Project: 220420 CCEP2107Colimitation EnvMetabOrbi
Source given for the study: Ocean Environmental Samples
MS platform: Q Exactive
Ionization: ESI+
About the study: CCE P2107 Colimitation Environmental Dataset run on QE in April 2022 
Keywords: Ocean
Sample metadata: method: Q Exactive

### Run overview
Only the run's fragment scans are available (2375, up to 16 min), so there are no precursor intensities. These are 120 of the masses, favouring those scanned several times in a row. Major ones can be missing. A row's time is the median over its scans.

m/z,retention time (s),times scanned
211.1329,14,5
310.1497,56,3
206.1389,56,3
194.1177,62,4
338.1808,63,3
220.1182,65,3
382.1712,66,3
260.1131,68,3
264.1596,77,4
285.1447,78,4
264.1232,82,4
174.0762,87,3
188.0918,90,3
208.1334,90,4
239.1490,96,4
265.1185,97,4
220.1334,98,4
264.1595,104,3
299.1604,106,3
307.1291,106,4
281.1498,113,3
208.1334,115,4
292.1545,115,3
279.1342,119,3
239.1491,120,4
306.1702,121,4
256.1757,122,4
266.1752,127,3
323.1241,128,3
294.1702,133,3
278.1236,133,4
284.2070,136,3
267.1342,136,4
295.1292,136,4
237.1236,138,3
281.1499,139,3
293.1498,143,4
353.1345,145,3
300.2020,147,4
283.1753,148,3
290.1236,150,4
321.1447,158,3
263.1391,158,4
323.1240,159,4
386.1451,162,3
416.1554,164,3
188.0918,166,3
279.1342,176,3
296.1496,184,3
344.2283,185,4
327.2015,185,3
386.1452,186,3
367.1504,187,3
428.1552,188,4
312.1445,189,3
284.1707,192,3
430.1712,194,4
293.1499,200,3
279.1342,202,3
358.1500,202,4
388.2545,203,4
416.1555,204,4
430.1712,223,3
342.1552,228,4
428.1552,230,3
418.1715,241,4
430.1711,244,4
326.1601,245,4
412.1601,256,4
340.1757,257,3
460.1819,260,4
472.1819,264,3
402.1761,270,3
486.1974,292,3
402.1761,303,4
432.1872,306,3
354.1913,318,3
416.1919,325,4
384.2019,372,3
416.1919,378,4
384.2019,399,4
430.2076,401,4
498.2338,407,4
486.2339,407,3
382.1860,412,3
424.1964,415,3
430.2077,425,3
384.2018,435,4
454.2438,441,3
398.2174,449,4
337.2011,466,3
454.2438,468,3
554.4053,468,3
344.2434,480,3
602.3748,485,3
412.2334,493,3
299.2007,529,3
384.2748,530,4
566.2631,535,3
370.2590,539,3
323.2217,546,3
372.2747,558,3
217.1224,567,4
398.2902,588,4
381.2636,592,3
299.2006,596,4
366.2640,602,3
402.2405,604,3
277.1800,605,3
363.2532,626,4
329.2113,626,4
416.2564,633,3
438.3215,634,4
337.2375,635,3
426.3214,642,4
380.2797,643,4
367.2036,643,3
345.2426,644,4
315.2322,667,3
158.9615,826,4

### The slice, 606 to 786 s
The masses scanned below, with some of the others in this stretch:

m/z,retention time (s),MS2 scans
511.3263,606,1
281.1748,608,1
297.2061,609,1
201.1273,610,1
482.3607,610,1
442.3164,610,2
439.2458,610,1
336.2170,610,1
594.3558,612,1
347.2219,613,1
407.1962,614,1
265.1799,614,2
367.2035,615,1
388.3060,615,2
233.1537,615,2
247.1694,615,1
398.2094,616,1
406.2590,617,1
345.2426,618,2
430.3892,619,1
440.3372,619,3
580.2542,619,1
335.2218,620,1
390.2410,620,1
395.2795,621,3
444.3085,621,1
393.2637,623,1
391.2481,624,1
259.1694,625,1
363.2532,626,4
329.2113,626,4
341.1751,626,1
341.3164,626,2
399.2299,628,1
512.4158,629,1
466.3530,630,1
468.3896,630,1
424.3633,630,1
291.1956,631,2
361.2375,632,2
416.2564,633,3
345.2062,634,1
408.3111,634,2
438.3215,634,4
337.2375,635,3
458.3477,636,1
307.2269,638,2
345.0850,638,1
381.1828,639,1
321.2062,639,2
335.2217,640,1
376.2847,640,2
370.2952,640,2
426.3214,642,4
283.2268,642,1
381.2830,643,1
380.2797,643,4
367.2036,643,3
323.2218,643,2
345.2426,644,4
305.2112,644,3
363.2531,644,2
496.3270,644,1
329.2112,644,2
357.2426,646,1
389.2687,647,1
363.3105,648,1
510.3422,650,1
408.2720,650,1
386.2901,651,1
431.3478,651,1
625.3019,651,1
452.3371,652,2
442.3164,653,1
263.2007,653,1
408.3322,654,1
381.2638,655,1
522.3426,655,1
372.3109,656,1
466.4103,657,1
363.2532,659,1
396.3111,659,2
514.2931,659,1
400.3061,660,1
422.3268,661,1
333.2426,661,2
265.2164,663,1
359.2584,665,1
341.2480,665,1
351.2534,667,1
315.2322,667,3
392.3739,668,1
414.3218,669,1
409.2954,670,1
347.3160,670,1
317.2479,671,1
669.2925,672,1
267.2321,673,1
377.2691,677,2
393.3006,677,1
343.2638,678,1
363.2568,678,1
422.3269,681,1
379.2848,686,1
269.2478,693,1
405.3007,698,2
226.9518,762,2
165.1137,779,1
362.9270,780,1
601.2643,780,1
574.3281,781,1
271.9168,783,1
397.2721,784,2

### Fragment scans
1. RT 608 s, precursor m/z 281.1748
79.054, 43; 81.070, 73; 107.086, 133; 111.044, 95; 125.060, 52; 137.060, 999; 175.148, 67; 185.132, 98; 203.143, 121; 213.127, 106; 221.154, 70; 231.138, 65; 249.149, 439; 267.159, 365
Likely formula C16H24O4 ([M+H]+, ion C16H25O4+).
Assigned peaks: m/z 267.159 C15H23O4+ (CH2 lost) | m/z 249.149 C15H21O3+ (CH4O lost) | m/z 231.138 C15H19O2+ | m/z 221.154 C14H21O2+ (C2H4O2 lost) | m/z 213.127 C15H17O+ | m/z 203.143 C14H19O+ (C2H6O3 lost) | m/z 185.132 C14H17+ | m/z 175.148 C13H19+ (C3H6O4 lost) | m/z 137.060 C8H9O2+ (C8H16O2 lost) | m/z 125.060 C7H9O2+ (C9H16O2 lost) | m/z 111.044 C6H7O2+ (C10H18O2 lost) | m/z 107.086 C8H11+ (C8H14O4 lost) | m/z 81.070 C6H9+ | m/z 79.054 C6H7+

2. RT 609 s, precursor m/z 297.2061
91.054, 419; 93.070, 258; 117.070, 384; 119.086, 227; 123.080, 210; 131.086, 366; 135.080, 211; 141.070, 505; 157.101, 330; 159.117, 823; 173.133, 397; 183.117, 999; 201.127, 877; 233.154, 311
Likely formula C17H28O4 ([M+H]+, ion C17H29O4+).
Possible structures for C17H28O4 [M+H]+ (probability): 0.15 COC(=O)CCCC=CCC=CCC=CCC(OC)OC (in silico) | 0.85 none of these
Assigned peaks: m/z 233.154 C15H21O2+ | m/z 201.127 C14H17O+ | m/z 183.117 C14H15+ | m/z 159.117 C12H15+ | m/z 157.101 C12H13+ | m/z 141.070 C11H9+ | m/z 135.080 C9H11O+ (C8H18O3 lost) | m/z 131.086 C10H11+ | m/z 123.080 C8H11O+ (C9H18O3 lost) | m/z 119.086 C9H11+ (C8H18O4 lost) | m/z 117.070 C9H9+ | m/z 93.070 C7H9+ | m/z 91.054 C7H7+

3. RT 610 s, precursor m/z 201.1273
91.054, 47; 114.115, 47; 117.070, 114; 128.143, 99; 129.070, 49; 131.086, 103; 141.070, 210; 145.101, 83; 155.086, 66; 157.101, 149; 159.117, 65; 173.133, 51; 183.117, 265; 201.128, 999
The ion is C14H17O+.
Assigned peaks: m/z 201.128 C14H17O+ precursor | m/z 183.117 C14H15+ (H2O lost) | m/z 173.133 C13H17+ (CO lost) | m/z 159.117 C12H15+ (C2H2O lost) | m/z 157.101 C12H13+ (C2H4O lost) | m/z 155.086 C12H11+ (C2H6O lost) | m/z 145.101 C11H13+ (C3H4O lost) | m/z 141.070 C11H9+ (C3H8O lost) | m/z 131.086 C10H11+ (C4H6O lost) | m/z 129.070 C10H9+ (C4H8O lost) | m/z 117.070 C9H9+ (C5H8O lost) | m/z 91.054 C7H7+ (C7H10O lost)

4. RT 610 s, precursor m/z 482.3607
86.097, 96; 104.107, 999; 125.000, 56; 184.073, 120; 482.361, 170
Likely the lipid LPC O-16:0 (C24H52NO6P, [M+H]+).
Assigned peaks: m/z 482.361 C24H53NO6P+ precursor | m/z 184.073 C5H15NO4P+ | m/z 125.000 C2H6O4P+ | m/z 104.107 C5H14NO+ | m/z 86.097 C5H12N+

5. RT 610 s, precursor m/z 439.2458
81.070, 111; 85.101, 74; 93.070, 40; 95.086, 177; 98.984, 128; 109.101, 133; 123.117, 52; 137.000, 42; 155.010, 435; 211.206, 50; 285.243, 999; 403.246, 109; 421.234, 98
Likely the lipid LPG 14:0 (C20H41O9P, [M+H-H2O]+).
Assigned peaks: m/z 285.243 C17H33O3+ (C3H7O5P lost) | m/z 211.206 C14H27O+ | m/z 155.010 C3H8O5P+ | m/z 137.000 C3H6O4P+ | m/z 123.117 C9H15+ | m/z 109.101 C8H13+ | m/z 98.984 H4O4P+ | m/z 95.086 C7H11+ | m/z 93.070 C7H9+ | m/z 85.101 C6H13+ | m/z 81.070 C6H9+

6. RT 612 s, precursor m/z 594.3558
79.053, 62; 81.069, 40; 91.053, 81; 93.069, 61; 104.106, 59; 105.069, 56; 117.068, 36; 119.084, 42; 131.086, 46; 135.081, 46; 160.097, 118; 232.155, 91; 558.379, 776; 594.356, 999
Neutral losses: HCl to 558.379. Small ions: 160.097 C7H14NO3+, 135.081 C9H11O+, 131.086 C10H11+.

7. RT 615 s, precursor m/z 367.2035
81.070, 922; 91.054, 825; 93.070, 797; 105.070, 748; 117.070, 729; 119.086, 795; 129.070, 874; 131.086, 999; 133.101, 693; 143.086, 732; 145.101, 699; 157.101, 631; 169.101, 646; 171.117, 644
Small ions: 171.117 C13H15+, 169.101 C13H13+, 157.101 C12H13+, 145.101 C11H13+, 143.086 C11H11+, 133.101 C10H13+, 131.086 C10H11+, 129.070 C10H9+, 119.086 C9H11+, 117.070 C9H9+, 105.070 C8H9+, 93.070 C7H9+, 91.054 C7H7+, 81.070 C6H9+. Commonly read as 91.054 (benzyl or tropylium), though other structures fit. Ranked ion formulas (unconfirmed): C20H32O4P+ 0.33.

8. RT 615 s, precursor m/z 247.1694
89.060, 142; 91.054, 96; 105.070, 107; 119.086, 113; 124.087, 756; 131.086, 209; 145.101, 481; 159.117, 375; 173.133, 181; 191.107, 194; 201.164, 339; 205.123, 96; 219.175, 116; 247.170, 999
The ion is C16H23O2+.
Assigned peaks: m/z 247.170 C16H23O2+ precursor | m/z 219.175 C15H23O+ (CO lost) | m/z 205.123 C13H17O2+ (C3H6 lost) | m/z 201.164 C15H21+ (CH2O2 lost) | m/z 191.107 C12H15O2+ (C4H8 lost) | m/z 173.133 C13H17+ (C3H6O2 lost) | m/z 159.117 C12H15+ (C4H8O2 lost) | m/z 145.101 C11H13+ (C5H10O2 lost) | m/z 131.086 C10H11+ (C6H12O2 lost) | m/z 119.086 C9H11+ (C7H12O2 lost) | m/z 105.070 C8H9+ (C8H14O2 lost) | m/z 91.054 C7H7+ (C9H16O2 lost)

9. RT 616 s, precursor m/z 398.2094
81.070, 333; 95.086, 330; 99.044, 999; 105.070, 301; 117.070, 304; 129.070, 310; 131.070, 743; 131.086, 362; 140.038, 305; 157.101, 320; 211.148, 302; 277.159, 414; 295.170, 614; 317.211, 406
Small ions: 157.101 C12H13+, 131.086 C10H11+, 131.070 C6H11O3+, 129.070 C10H9+, 117.070 C9H9+, 105.070 C8H9+, 99.044 C5H7O2+, 95.086 C7H11+, 81.070 C6H9+. Ranked ion formulas (unconfirmed): C20H33NO5P+ 0.18.

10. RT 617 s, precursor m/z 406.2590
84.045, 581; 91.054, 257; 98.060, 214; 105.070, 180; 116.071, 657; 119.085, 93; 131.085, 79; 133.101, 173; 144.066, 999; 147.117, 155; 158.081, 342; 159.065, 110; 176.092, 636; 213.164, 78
The ion is C23H36NO5+.
Assigned peaks: m/z 213.164 C16H21+ (C7H15NO5 lost) | m/z 176.092 C7H14NO4+ | m/z 159.065 C7H11O4+ | m/z 158.081 C7H12NO3+ | m/z 147.117 C11H15+ | m/z 144.066 C6H10NO3+ | m/z 133.101 C10H13+ | m/z 131.085 C10H11+ | m/z 119.085 C9H11+ | m/z 116.071 C5H10NO2+ | m/z 105.070 C8H9+ | m/z 98.060 C5H8NO+ | m/z 91.054 C7H7+ | m/z 84.045 C4H6NO+

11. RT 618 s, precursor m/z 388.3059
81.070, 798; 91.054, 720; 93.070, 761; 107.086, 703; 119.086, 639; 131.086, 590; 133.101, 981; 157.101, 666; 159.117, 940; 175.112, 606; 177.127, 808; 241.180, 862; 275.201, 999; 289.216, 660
The ion is C21H42NO5+.
Assigned peaks: m/z 289.216 C19H29O2+ | m/z 275.201 C18H27O2+ | m/z 241.180 C14H25O3+ (C7H17NO2 lost) | m/z 177.127 C12H17O+ | m/z 175.112 C12H15O+ | m/z 159.117 C12H15+ | m/z 157.101 C12H13+ | m/z 133.101 C10H13+ | m/z 131.086 C10H11+ | m/z 119.086 C9H11+ | m/z 107.086 C8H11+ | m/z 93.070 C7H9+ | m/z 91.054 C7H7+ | m/z 81.070 C6H9+

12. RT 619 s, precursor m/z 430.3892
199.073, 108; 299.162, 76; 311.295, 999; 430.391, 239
The ion is C25H52NO4+. This scan alone may not settle the call.
Assigned peaks: m/z 430.391 C25H52NO4+ precursor | m/z 311.295 C20H39O2+ (C5H13NO2 lost)

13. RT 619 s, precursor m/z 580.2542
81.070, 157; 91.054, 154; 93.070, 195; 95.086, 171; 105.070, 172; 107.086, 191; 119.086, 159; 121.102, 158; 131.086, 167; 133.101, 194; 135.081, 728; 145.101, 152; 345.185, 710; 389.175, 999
Ranked ion formulas (unconfirmed): C32H38NO9+ 0.78. If C32H38NO9+: fragments: 389.175 C25H25O4+, 345.185 C24H25O2+, 145.101 C11H13+, 135.081 C9H11O+, 133.101 C10H13+, 131.086 C10H11+, 121.102 C9H13+, 119.086 C9H11+, 107.086 C8H11+, 105.070 C8H9+, 95.086 C7H11+, 93.070 C7H9+, 91.054 C7H7+, 81.070 C6H9+.

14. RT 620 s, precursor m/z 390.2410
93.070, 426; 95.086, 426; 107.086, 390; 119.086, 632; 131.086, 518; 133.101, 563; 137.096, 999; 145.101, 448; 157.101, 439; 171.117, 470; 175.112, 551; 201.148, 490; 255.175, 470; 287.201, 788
Small ions: 171.117 C13H15+, 157.101 C12H13+, 145.101 C11H13+, 137.096 C9H13O+, 133.101 C10H13+, 131.086 C10H11+, 119.086 C9H11+, 107.086 C8H11+, 95.086 C7H11+, 93.070 C7H9+.

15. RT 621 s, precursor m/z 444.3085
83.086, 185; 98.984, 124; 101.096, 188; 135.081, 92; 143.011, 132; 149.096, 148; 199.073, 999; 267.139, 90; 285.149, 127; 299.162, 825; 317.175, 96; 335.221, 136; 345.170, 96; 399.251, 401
Likely formula C20H43O7P ([M+NH4]+, ion C20H47NO7P+). This scan alone may not settle the call.
Assigned peaks: m/z 399.251 C18H40O7P+ (C2H7N lost) | m/z 299.162 C12H28O6P+ (C8H19NO lost) | m/z 199.073 C6H16O5P+ | m/z 149.096 C10H13O+ | m/z 143.011 C2H8O5P+ | m/z 135.081 C9H11O+ | m/z 101.096 C6H13O+ | m/z 98.984 H4O4P+ | m/z 83.086 C6H11+

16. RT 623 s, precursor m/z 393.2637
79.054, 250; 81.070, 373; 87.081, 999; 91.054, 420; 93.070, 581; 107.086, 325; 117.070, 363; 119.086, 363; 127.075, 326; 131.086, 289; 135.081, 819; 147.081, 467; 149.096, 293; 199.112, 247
The ion is C23H37O5+.
Assigned peaks: m/z 199.112 C14H15O+ | m/z 149.096 C10H13O+ | m/z 147.081 C10H11O+ | m/z 135.081 C9H11O+ | m/z 131.086 C10H11+ | m/z 127.075 C7H11O2+ | m/z 119.086 C9H11+ | m/z 117.070 C9H9+ | m/z 107.086 C8H11+ | m/z 93.070 C7H9+ | m/z 91.054 C7H7+ | m/z 87.081 C5H11O+ | m/z 81.070 C6H9+ | m/z 79.054 C6H7+

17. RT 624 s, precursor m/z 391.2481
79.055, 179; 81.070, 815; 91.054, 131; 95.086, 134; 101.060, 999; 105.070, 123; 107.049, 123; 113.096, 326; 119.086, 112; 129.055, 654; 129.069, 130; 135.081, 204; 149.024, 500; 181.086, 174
The ion is C23H35O5+.
Possible structures for C23H34O5 [M+H]+ (probability): 0.19 CCCCCC(O)C=Cc1ccccc1C=CC(O)C(O)CCCC(=O)OC | 0.11 COC(=O)CCCC(O)C(O)C=CC=CC#CC=CC1(O)CCCCCCC1 | 0.05 CCCCCC(O)C=Cc1cccc(C=CC(O)C(O)CCCC(=O)OC)c1 | 0.65 none of these
Assigned peaks: m/z 181.086 C10H13O3+ | m/z 149.024 C8H5O3+ | m/z 135.081 C9H11O+ | m/z 129.069 C10H9+ | m/z 129.055 C6H9O3+ | m/z 119.086 C9H11+ | m/z 113.096 C7H13O+ | m/z 107.049 C7H7O+ | m/z 105.070 C8H9+ | m/z 101.060 C5H9O2+ | m/z 95.086 C7H11+ | m/z 91.054 C7H7+ | m/z 81.070 C6H9+ | m/z 79.055 C6H7+

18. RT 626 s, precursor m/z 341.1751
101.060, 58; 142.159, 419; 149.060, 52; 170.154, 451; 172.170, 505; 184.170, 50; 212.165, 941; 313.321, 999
Best ion formula, uncertain: C21H25O4+. Possibly formed in the source. Much of the strong signal is not assigned to this ion.

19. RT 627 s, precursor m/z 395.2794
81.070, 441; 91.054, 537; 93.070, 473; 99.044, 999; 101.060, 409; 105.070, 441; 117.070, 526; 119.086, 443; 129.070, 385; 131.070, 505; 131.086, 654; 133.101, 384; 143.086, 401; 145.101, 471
Likely formula C23H38O5 ([M+H]+, ion C23H39O5+).
Assigned peaks: m/z 145.101 C11H13+ | m/z 143.086 C11H11+ | m/z 133.101 C10H13+ | m/z 131.086 C10H11+ | m/z 131.070 C6H11O3+ | m/z 129.070 C10H9+ | m/z 119.086 C9H11+ | m/z 117.070 C9H9+ | m/z 105.070 C8H9+ | m/z 101.060 C5H9O2+ | m/z 99.044 C5H7O2+ | m/z 93.070 C7H9+ | m/z 91.054 C7H7+ | m/z 81.070 C6H9+

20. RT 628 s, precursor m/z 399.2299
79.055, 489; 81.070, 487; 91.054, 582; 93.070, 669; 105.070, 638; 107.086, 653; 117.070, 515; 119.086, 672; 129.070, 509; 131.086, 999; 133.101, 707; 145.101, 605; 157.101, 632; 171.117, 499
Small ions: 171.117 C13H15+, 157.101 C12H13+, 145.101 C11H13+, 133.101 C10H13+, 131.086 C10H11+, 129.070 C10H9+, 119.086 C9H11+, 117.070 C9H9+, 107.086 C8H11+, 105.070 C8H9+, 93.070 C7H9+, 91.054 C7H7+, 81.070 C6H9+, 79.055 C6H7+. Commonly read as 91.054 (benzyl or tropylium), though other structures fit. Ranked ion formulas (unconfirmed): C21H36O5P+ 0.19.

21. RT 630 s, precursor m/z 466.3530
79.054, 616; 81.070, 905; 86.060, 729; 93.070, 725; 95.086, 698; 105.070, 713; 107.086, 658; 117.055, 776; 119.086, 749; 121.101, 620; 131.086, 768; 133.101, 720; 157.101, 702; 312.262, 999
Best ion formula, uncertain: C27H48NO5+. This scan alone may not settle the call.
Assigned peaks: m/z 157.101 C12H13+ | m/z 133.101 C10H13+ | m/z 131.086 C10H11+ | m/z 121.101 C9H13+ | m/z 119.086 C9H11+ | m/z 117.055 C5H9O3+ | m/z 107.086 C8H11+ | m/z 105.070 C8H9+ | m/z 95.086 C7H11+ | m/z 93.070 C7H9+ | m/z 86.060 C4H8NO+ | m/z 81.070 C6H9+ | m/z 79.054 C6H7+

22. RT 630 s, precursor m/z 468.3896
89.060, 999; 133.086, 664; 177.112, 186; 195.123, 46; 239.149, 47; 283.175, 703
Likely formula C24H50O7 ([M+NH4]+, ion C24H54NO7+).
Possible structures for C24H50O7 [M+NH4]+ (probability): 0.29 Hexaethylene glycol monododecyl ether, CCCCCCCCCCCCOCCOCCOCCOCCOCCOCCO | 0.05 CCCCCCCCCCC(C)OCCOCCOCCOCCOCCOCCO (in silico) | 0.66 none of these
Assigned peaks: m/z 283.175 C12H27O7+ (C12H27N lost) | m/z 239.149 C10H23O6+ | m/z 195.123 C8H19O5+

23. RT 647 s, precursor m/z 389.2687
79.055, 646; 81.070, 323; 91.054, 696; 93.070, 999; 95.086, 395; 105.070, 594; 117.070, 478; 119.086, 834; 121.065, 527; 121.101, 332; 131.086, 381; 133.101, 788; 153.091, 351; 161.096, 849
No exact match. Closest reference: Canrenoic acid, CC12CCC(=O)C=C1C=CC1C2CCC2(C)C1CCC2(O)CCC(=O)O ([M+H]+ 359.2217), shifted by +30.0470 (+C2H6). (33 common, 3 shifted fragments) Likely C24H36O4, observed as [M+H]+. The formula is firmer than the structure.
Assigned peaks: m/z 161.096 C11H13O+ | m/z 133.101 C10H13+ | m/z 131.086 C10H11+ | m/z 121.101 C9H13+ | m/z 121.065 C8H9O+ | m/z 119.086 C9H11+ | m/z 117.070 C9H9+ | m/z 105.070 C8H9+ | m/z 95.086 C7H11+ | m/z 93.070 C7H9+ | m/z 91.054 C7H7+ | m/z 81.070 C6H9+ | m/z 79.055 C6H7+

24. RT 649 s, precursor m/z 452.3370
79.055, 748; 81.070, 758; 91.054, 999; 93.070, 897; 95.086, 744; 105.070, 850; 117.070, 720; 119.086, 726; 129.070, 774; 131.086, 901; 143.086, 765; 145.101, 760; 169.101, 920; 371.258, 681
Likely formula C26H42O5 ([M+NH4]+, ion C26H46NO5+).
Assigned peaks: m/z 371.258 C24H35O3+ | m/z 169.101 C13H13+ | m/z 145.101 C11H13+ | m/z 143.086 C11H11+ | m/z 131.086 C10H11+ | m/z 129.070 C10H9+ | m/z 119.086 C9H11+ | m/z 117.070 C9H9+ | m/z 105.070 C8H9+ | m/z 95.086 C7H11+ | m/z 93.070 C7H9+ | m/z 91.054 C7H7+ | m/z 81.070 C6H9+ | m/z 79.055 C6H7+

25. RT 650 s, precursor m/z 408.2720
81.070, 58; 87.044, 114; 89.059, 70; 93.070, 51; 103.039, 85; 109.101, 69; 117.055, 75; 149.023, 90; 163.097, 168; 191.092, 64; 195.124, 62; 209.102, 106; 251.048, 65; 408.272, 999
Likely formula C21H39NO5 ([M+Na]+, ion C21H39NNaO5+). This ion alone may not settle the call.
Assigned peaks: m/z 408.272 C21H39NNaO5+ precursor | m/z 191.092 C8H15O5+ | m/z 163.097 C7H15O4+ | m/z 149.023 C8H5O3+ | m/z 117.055 C5H9O3+ | m/z 109.101 C8H13+ | m/z 103.039 C4H7O3+ | m/z 93.070 C7H9+ | m/z 87.044 C4H7O2+ | m/z 81.070 C6H9+

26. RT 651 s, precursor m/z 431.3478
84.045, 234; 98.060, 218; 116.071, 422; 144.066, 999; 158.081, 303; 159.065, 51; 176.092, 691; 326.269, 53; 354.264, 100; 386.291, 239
Likely formula C23H43NO5 ([M+NH4]+, ion C23H47N2O5+).
Assigned peaks: m/z 386.291 C21H40NO5+ (C2H7N lost) | m/z 354.264 C20H36NO4+ | m/z 326.269 C19H36NO3+ (C4H11NO2 lost) | m/z 176.092 C7H14NO4+ | m/z 159.065 C7H11O4+ | m/z 158.081 C7H12NO3+ | m/z 144.066 C6H10NO3+ | m/z 116.071 C5H10NO2+ | m/z 98.060 C5H8NO+ | m/z 84.045 C4H6NO+

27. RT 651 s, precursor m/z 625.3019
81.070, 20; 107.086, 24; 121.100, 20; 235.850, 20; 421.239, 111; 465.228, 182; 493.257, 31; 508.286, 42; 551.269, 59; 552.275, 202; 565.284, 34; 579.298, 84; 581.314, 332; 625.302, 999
Likely formula C36H40N4O6 ([M+H]+, ion C36H41N4O6+).
Possible structures for C36H40N4O6 [M+H]+ (probability): 0.22 C=Cc1c(C)c2cc3nc(c(CC(=O)OC)c4nc(cc5[nH]c(cc1[nH]2)c(C)c5CC)C(C)=C4C(=O)O)C(CCC(=O)OC)C3C | 0.78 none of these
Assigned peaks: m/z 625.302 C36H41N4O6+ precursor | m/z 581.314 C35H41N4O4+ (CO2 lost) | m/z 579.298 C35H39N4O4+ (CH2O2 lost) | m/z 552.275 C35H38NO5+ (CH3N3O lost) | m/z 508.286 C34H38NO3+ (C2H3N3O3 lost) | m/z 121.100 C9H13+ | m/z 107.086 C8H11+ | m/z 81.070 C6H9+

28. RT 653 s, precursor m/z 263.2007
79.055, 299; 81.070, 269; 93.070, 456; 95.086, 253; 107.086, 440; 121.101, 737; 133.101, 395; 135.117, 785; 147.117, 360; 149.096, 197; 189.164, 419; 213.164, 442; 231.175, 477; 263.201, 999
The ion is C17H27O2+.
Assigned peaks: m/z 263.201 C17H27O2+ precursor | m/z 231.175 C16H23O+ (CH4O lost) | m/z 213.164 C16H21+ | m/z 189.164 C14H21+ (C3H6O2 lost) | m/z 149.096 C10H13O+ (C7H14O lost) | m/z 147.117 C11H15+ (C6H12O2 lost) | m/z 135.117 C10H15+ (C7H12O2 lost) | m/z 133.101 C10H13+ (C7H14O2 lost) | m/z 121.101 C9H13+ (C8H14O2 lost) | m/z 107.086 C8H11+ (C9H16O2 lost) | m/z 95.086 C7H11+ (C10H16O2 lost) | m/z 93.070 C7H9+ (C10H18O2 lost) | m/z 81.070 C6H9+ (C11H18O2 lost) | m/z 79.055 C6H7+ (C11H20O2 lost)

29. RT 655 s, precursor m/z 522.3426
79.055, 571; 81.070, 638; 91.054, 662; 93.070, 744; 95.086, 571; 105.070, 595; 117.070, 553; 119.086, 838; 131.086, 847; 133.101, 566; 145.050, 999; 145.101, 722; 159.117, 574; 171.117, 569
Likely formula C29H44O7 ([M+NH4]+, ion C29H48NO7+).
Assigned peaks: m/z 171.117 C13H15+ | m/z 159.117 C12H15+ | m/z 145.101 C11H13+ | m/z 145.050 C6H9O4+ | m/z 133.101 C10H13+ | m/z 131.086 C10H11+ | m/z 119.086 C9H11+ | m/z 117.070 C9H9+ | m/z 105.070 C8H9+ | m/z 95.086 C7H11+ | m/z 93.070 C7H9+ | m/z 91.054 C7H7+ | m/z 81.070 C6H9+ | m/z 79.055 C6H7+

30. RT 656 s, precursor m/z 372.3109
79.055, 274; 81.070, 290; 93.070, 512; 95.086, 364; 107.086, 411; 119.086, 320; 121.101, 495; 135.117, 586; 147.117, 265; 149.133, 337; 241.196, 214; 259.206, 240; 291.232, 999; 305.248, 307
Likely formula C21H38O4 ([M+NH4]+, ion C21H42NO4+).
Assigned peaks: m/z 305.248 C20H33O2+ | m/z 291.232 C19H31O2+ | m/z 259.206 C18H27O+ | m/z 241.196 C18H25+ | m/z 149.133 C11H17+ | m/z 147.117 C11H15+ | m/z 135.117 C10H15+ | m/z 121.101 C9H13+ | m/z 119.086 C9H11+ | m/z 107.086 C8H11+ | m/z 95.086 C7H11+ | m/z 93.070 C7H9+ | m/z 81.070 C6H9+ | m/z 79.055 C6H7+

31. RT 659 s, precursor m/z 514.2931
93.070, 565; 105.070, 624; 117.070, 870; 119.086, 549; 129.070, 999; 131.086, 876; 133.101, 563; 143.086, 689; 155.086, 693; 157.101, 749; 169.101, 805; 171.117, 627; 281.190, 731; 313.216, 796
Ranked ion formulas (unconfirmed): C26H45NO7P+ 0.80. If right, neutral C26H44NO7P, [M+H]+. If C26H45NO7P+: assigned ions: 313.216 C21H29O2+, 281.190 C20H25O+, 171.117 C13H15+, 169.101 C13H13+, 157.101 C12H13+, 155.086 C12H11+, 143.086 C11H11+, 133.101 C10H13+, 131.086 C10H11+, 129.070 C10H9+, 119.086 C9H11+, 117.070 C9H9+, 105.070 C8H9+, 93.070 C7H9+.

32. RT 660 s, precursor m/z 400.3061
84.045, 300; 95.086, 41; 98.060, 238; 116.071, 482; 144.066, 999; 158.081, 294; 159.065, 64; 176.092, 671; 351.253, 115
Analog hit: aminoadipic acid-C15:0 | CCCCCCCCCCCCCCC(=O)NC(CCCC(=O)O)C(=O)O | [M+H]+ | delta +14.0157 | +CH2. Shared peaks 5, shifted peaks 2. Likely C22H41NO5, observed as [M+H]+. The scaffold is a hypothesis.
Assigned peaks: m/z 176.092 C7H14NO4+ | m/z 158.081 C7H12NO3+ | m/z 144.066 C6H10NO3+ | m/z 116.071 C5H10NO2+ | m/z 98.060 C5H8NO+ | m/z 95.086 C7H11+

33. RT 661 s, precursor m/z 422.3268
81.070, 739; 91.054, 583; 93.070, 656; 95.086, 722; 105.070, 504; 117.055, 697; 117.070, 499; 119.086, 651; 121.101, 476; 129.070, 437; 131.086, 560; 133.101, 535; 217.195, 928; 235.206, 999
The ion is C25H44NO4+.
Assigned peaks: m/z 235.206 C16H27O+ (C9H17NO3 lost) | m/z 217.195 C16H25+ | m/z 133.101 C10H13+ | m/z 131.086 C10H11+ | m/z 129.070 C10H9+ | m/z 121.101 C9H13+ | m/z 119.086 C9H11+ | m/z 117.070 C9H9+ | m/z 117.055 C5H9O3+ | m/z 105.070 C8H9+ | m/z 95.086 C7H11+ | m/z 93.070 C7H9+ | m/z 91.054 C7H7+ | m/z 81.070 C6H9+

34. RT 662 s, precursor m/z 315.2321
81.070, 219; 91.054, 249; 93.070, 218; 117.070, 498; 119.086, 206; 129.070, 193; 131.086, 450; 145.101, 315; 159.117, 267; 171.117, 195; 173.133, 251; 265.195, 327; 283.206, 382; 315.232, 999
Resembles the [M+H-H2O]+ spectrum of FA 20:5;O (m/z 301.2162); the precursor differs by +CH2. (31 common, 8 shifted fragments) That gives C21H31O2+. Reads as one more CH2 (methylated form or homolog). The formula is firmer than the structure.
Assigned peaks: m/z 315.232 C21H31O2+ precursor | m/z 283.206 C20H27O+ (CH4O lost) | m/z 265.195 C20H25+ | m/z 173.133 C13H17+ (C8H14O2 lost) | m/z 171.117 C13H15+ (C8H16O2 lost) | m/z 159.117 C12H15+ (C9H16O2 lost) | m/z 145.101 C11H13+ (C10H18O2 lost) | m/z 131.086 C10H11+ (C11H20O2 lost) | m/z 129.070 C10H9+ (C11H22O2 lost) | m/z 119.086 C9H11+ (C12H20O2 lost) | m/z 117.070 C9H9+ (C12H22O2 lost) | m/z 93.070 C7H9+ | m/z 91.054 C7H7+ | m/z 81.070 C6H9+

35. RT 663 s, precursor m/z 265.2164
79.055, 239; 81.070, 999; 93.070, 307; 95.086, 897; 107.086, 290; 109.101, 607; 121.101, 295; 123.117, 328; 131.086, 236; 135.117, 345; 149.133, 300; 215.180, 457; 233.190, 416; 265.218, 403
The ion is C17H29O2+.
Assigned peaks: m/z 265.218 C17H29O2+ precursor | m/z 233.190 C16H25O+ (CH4O lost) | m/z 215.180 C16H23+ | m/z 149.133 C11H17+ (C6H12O2 lost) | m/z 135.117 C10H15+ (C7H14O2 lost) | m/z 131.086 C10H11+ | m/z 123.117 C9H15+ (C8H14O2 lost) | m/z 121.101 C9H13+ (C8H16O2 lost) | m/z 109.101 C8H13+ (C9H16O2 lost) | m/z 107.086 C8H11+ (C9H18O2 lost) | m/z 95.086 C7H11+ (C10H18O2 lost) | m/z 93.070 C7H9+ (C10H20O2 lost) | m/z 81.070 C6H9+ (C11H20O2 lost) | m/z 79.055 C6H7+ (C11H22O2 lost)

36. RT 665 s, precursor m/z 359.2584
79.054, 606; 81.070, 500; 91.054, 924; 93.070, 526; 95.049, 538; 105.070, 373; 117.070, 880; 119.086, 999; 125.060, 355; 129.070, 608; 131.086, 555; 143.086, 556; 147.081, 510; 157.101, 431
A weak lead: FA 22:6;O methyl ester, C23H34O3, [M+H]+.
Assigned peaks: m/z 157.101 C12H13+ | m/z 147.081 C10H11O+ | m/z 143.086 C11H11+ | m/z 131.086 C10H11+ | m/z 129.070 C10H9+ | m/z 125.060 C7H9O2+ | m/z 119.086 C9H11+ | m/z 117.070 C9H9+ | m/z 105.070 C8H9+ | m/z 95.049 C6H7O+ | m/z 93.070 C7H9+ | m/z 91.054 C7H7+ | m/z 81.070 C6H9+ | m/z 79.054 C6H7+

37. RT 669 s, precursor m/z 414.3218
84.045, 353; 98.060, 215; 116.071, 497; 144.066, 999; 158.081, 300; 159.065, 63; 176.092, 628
Likely formula C23H43NO5 ([M+H]+, ion C23H44NO5+).
Assigned peaks: m/z 176.092 C7H14NO4+ | m/z 159.065 C7H11O4+ | m/z 158.081 C7H12NO3+ | m/z 144.066 C6H10NO3+ | m/z 116.071 C5H10NO2+ | m/z 98.060 C5H8NO+ | m/z 84.045 C4H6NO+

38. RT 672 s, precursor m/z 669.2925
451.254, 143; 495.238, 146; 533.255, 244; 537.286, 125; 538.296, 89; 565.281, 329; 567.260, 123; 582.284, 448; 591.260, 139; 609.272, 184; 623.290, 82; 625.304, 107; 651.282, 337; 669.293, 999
Best ion formula, uncertain: C37H41N4O8+.
Assigned peaks: m/z 669.293 C37H41N4O8+ precursor | m/z 651.282 C37H39N4O7+ (H2O lost) | m/z 625.304 C36H41N4O6+ (CO2 lost) | m/z 609.272 C35H37N4O6+ (C2H4O2 lost) | m/z 591.260 C35H35N4O5+ (C2H6O3 lost) | m/z 567.260 C33H35N4O5+ (C4H6O3 lost) | m/z 538.296 C35H40NO4+ (C2HN3O4 lost) | m/z 495.238 C29H35O7+ (C8H6N4O lost)

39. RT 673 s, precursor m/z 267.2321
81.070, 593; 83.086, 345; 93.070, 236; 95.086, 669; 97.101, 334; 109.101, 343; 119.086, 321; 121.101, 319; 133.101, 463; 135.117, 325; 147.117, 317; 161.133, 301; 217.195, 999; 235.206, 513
The ion is C17H31O2+.
Assigned peaks: m/z 235.206 C16H27O+ (CH4O lost) | m/z 217.195 C16H25+ | m/z 135.117 C10H15+ (C7H16O2 lost) | m/z 133.101 C10H13+ | m/z 121.101 C9H13+ (C8H18O2 lost) | m/z 119.086 C9H11+ | m/z 109.101 C8H13+ (C9H18O2 lost) | m/z 97.101 C7H13+ (C10H18O2 lost) | m/z 95.086 C7H11+ (C10H20O2 lost) | m/z 93.070 C7H9+ (C10H22O2 lost) | m/z 83.086 C6H11+ (C11H20O2 lost) | m/z 81.070 C6H9+ (C11H22O2 lost)

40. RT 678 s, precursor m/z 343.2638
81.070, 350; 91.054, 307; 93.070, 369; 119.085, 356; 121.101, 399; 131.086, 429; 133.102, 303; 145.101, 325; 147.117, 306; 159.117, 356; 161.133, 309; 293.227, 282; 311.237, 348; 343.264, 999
The ion is C23H35O2+.
Assigned peaks: m/z 343.264 C23H35O2+ precursor | m/z 311.237 C22H31O+ (CH4O lost) | m/z 293.227 C22H29+ | m/z 161.133 C12H17+ (C11H18O2 lost) | m/z 159.117 C12H15+ (C11H20O2 lost) | m/z 147.117 C11H15+ (C12H20O2 lost) | m/z 145.101 C11H13+ (C12H22O2 lost) | m/z 133.102 C10H13+ | m/z 131.086 C10H11+ | m/z 121.101 C9H13+ | m/z 119.085 C9H11+ | m/z 93.070 C7H9+ | m/z 91.054 C7H7+ | m/z 81.070 C6H9+

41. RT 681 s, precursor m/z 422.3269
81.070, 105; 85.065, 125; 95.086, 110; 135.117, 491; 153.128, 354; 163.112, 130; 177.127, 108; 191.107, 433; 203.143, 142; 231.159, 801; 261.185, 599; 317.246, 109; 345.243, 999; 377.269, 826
Best ion formula, uncertain: C25H44NO4+.
Assigned peaks: m/z 377.269 C23H37O4+ (C2H7N lost) | m/z 345.243 C22H33O3+ | m/z 261.185 C17H25O2+ (C8H19NO2 lost) | m/z 231.159 C12H23O4+ (C13H21N lost) | m/z 203.143 C14H19O+ | m/z 191.107 C12H15O2+ | m/z 177.127 C12H17O+ | m/z 163.112 C11H15O+ | m/z 153.128 C10H17O+ | m/z 135.117 C10H15+ | m/z 95.086 C7H11+ | m/z 85.065 C5H9O+ | m/z 81.070 C6H9+

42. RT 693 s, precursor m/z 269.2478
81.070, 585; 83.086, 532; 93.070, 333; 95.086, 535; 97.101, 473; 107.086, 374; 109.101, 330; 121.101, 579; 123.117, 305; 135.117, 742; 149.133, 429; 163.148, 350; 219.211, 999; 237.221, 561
The ion is C17H33O2+.
Possible structures for C17H34O3 [M+H-H2O]+ (probability): 0.07 methyl 7-hydroxyhexadecanoate, CCCCCCCCCC(O)CCCCCC(=O)OC | 0.07 methyl 10-hydroxyhexadecanoate, CCCCCCC(O)CCCCCCCCC(=O)OC | 0.06 methyl 8-hydroxyhexadecanoate, CCCCCCCCC(O)CCCCCCC(=O)OC | 0.05 methyl 6-hydroxyhexadecanoate, CCCCCCCCCCC(O)CCCCC(=O)OC | 0.03 methyl 9-hydroxyhexadecanoate, CCCCCCCC(O)CCCCCCCC(=O)OC | 0.72 none of these
Assigned peaks: m/z 237.221 C16H29O+ (CH4O lost) | m/z 219.211 C16H27+ | m/z 135.117 C10H15+ | m/z 123.117 C9H15+ (C8H18O2 lost) | m/z 121.101 C9H13+ | m/z 109.101 C8H13+ (C9H20O2 lost) | m/z 107.086 C8H11+ | m/z 97.101 C7H13+ (C10H20O2 lost) | m/z 95.086 C7H11+ (C10H22O2 lost) | m/z 93.070 C7H9+ | m/z 83.086 C6H11+ (C11H22O2 lost) | m/z 81.070 C6H9+ (C11H24O2 lost)

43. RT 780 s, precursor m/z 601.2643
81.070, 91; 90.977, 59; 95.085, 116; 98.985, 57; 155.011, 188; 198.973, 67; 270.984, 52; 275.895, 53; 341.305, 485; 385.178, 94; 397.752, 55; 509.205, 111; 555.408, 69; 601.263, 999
Small ions: 95.085 C7H11+, 81.070 C6H9+.

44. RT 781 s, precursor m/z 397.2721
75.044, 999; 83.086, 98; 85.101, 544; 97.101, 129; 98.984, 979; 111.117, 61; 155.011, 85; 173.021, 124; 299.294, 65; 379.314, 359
Lipid LPA O-16:0 (C19H41O6P, [M+H]+); chains and positions are not fixed.
Assigned peaks: m/z 299.294 C19H39O2+ (H3PO4 lost) | m/z 173.021 C3H10O6P+ | m/z 155.011 C3H8O5P+ | m/z 111.117 C8H15+ | m/z 98.984 H4O4P+ | m/z 97.101 C7H13+ | m/z 85.101 C6H13+ | m/z 83.086 C6H11+ | m/z 75.044 C3H7O2+

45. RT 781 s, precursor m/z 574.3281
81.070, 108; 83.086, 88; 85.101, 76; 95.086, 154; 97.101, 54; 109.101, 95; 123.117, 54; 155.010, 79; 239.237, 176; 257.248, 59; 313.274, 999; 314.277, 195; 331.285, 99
A weak lead: SQMG 16:0, C25H48O11S, [M+NH4]+.
Assigned peaks: m/z 331.285 C19H39O4+ | m/z 313.274 C19H37O3+ | m/z 257.248 C16H33O2+ | m/z 239.237 C16H31O+ | m/z 123.117 C9H15+ | m/z 109.101 C8H13+ | m/z 97.101 C7H13+ | m/z 95.086 C7H11+ | m/z 85.101 C6H13+ | m/z 83.086 C6H11+ | m/z 81.070 C6H9+

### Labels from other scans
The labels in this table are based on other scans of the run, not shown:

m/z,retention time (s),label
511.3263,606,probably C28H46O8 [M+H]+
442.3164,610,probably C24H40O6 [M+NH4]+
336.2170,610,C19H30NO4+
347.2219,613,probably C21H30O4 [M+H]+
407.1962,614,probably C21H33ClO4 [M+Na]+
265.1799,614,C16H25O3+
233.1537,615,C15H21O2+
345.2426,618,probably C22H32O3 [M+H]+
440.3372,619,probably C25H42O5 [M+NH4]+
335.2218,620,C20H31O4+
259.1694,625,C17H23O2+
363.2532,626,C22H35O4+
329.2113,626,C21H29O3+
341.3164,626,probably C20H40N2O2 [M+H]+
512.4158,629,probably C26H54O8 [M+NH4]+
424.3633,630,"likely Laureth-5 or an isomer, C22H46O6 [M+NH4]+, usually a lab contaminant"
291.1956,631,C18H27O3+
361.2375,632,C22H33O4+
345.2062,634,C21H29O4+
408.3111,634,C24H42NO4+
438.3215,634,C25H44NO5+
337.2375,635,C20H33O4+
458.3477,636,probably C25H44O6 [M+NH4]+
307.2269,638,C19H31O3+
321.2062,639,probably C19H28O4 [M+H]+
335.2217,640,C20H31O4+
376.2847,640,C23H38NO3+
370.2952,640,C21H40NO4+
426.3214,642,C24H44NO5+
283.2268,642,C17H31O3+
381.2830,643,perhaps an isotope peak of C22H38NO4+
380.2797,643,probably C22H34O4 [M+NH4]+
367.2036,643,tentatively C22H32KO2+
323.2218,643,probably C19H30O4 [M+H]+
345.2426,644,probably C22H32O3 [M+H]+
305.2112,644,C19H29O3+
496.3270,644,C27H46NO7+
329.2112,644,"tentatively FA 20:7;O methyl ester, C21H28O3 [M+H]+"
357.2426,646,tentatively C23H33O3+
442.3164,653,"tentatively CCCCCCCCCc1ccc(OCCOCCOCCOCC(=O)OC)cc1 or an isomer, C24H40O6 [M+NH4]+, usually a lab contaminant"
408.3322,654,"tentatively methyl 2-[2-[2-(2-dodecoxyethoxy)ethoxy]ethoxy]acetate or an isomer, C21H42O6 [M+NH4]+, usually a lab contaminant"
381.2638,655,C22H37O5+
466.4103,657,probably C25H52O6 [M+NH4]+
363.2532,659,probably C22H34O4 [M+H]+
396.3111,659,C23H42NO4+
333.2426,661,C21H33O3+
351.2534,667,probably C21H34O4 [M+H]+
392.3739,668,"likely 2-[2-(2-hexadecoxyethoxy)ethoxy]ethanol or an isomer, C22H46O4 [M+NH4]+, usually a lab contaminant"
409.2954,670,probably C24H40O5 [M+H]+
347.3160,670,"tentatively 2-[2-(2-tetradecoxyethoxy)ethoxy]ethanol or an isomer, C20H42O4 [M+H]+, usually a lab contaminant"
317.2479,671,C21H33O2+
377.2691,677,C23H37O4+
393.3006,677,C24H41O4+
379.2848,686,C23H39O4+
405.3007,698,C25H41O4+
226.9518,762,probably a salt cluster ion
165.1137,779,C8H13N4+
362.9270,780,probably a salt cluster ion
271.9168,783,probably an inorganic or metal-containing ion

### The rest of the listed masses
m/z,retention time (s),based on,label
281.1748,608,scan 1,probably C16H24O4 [M+H]+
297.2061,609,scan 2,probably C17H28O4 [M+H]+
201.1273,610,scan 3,C14H17O+
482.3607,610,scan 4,"likely LPC O-16:0, C24H52NO6P [M+H]+"
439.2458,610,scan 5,"likely LPG 14:0, C20H41O9P [M+H-H2O]+"
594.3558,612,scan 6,unknown
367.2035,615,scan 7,unknown
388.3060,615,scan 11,C21H42NO5+
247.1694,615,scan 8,C16H23O2+
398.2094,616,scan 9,unknown
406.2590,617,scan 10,C23H36NO5+
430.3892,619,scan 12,probably C25H52NO4+
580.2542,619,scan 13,unknown
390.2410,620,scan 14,unknown
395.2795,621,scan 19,probably C23H38O5 [M+H]+
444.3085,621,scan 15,probably C20H43O7P [M+NH4]+
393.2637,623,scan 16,C23H37O5+
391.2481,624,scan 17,C23H35O5+
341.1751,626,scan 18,tentatively C21H25O4+ (the spectrum may be mixed)
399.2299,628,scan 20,unknown
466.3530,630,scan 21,tentatively C27H48NO5+
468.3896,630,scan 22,probably C24H50O7 [M+NH4]+
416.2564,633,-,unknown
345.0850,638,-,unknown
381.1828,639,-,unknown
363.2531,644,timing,probably [M+H]+ of the molecule that gives 380.2797 (C22H34O4)
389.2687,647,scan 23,probably C24H36O4 [M+H]+
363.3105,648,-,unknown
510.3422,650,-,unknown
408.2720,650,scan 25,probably C21H39NO5 [M+Na]+
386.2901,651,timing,probably [M+H]+ of the molecule that gives 408.2720 (C21H39NO5)
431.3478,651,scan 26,probably C23H43NO5 [M+NH4]+
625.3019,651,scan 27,probably C36H40N4O6 [M+H]+
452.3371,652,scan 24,probably C26H42O5 [M+NH4]+
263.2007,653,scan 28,C17H27O2+
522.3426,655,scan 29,probably C29H44O7 [M+NH4]+
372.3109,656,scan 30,probably C21H38O4 [M+NH4]+
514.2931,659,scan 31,unknown
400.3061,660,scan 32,probably C22H41NO5 [M+H]+
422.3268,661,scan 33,C25H44NO4+
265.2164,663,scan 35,C17H29O2+
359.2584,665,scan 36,"tentatively FA 22:6;O methyl ester, C23H34O3 [M+H]+"
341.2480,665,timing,probably [M+H-H2O]+ of the molecule that gives 359.2584 (tentatively FA 22:6;O methyl ester)
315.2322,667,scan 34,C21H31O2+
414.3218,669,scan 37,probably C23H43NO5 [M+H]+
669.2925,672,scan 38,tentatively C37H41N4O8+
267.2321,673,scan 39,C17H31O2+
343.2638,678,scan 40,C23H35O2+
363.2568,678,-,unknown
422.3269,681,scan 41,tentatively C25H44NO4+
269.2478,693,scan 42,C17H33O2+
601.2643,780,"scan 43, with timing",probably [M+2Na-H]+ of the molecule that gives 574.3281 (tentatively SQMG 16:0)
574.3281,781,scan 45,"tentatively SQMG 16:0, C25H48O11S [M+NH4]+"
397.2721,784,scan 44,"LPA O-16:0, C19H41O6P [M+H]+"

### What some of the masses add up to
- At 643 s, 2 masses probably come from one molecule, C22H34O4: 380.2797 [M+NH4]+ and 363.2531 [M+H]+.
- At 650 s, 2 masses probably come from one molecule, C21H39NO5: 408.2720 [M+Na]+ and 386.2901 [M+H]+.
- At 665 s, 2 masses probably come from one molecule, tentatively FA 22:6;O methyl ester (C23H34O3): 359.2584 [M+H]+ and 341.2480 [M+H-H2O]+.
- At 781 s, 2 masses probably come from one molecule, tentatively SQMG 16:0 (C25H48O11S): 574.3281 [M+NH4]+ and 601.2643 [M+2Na-H]+.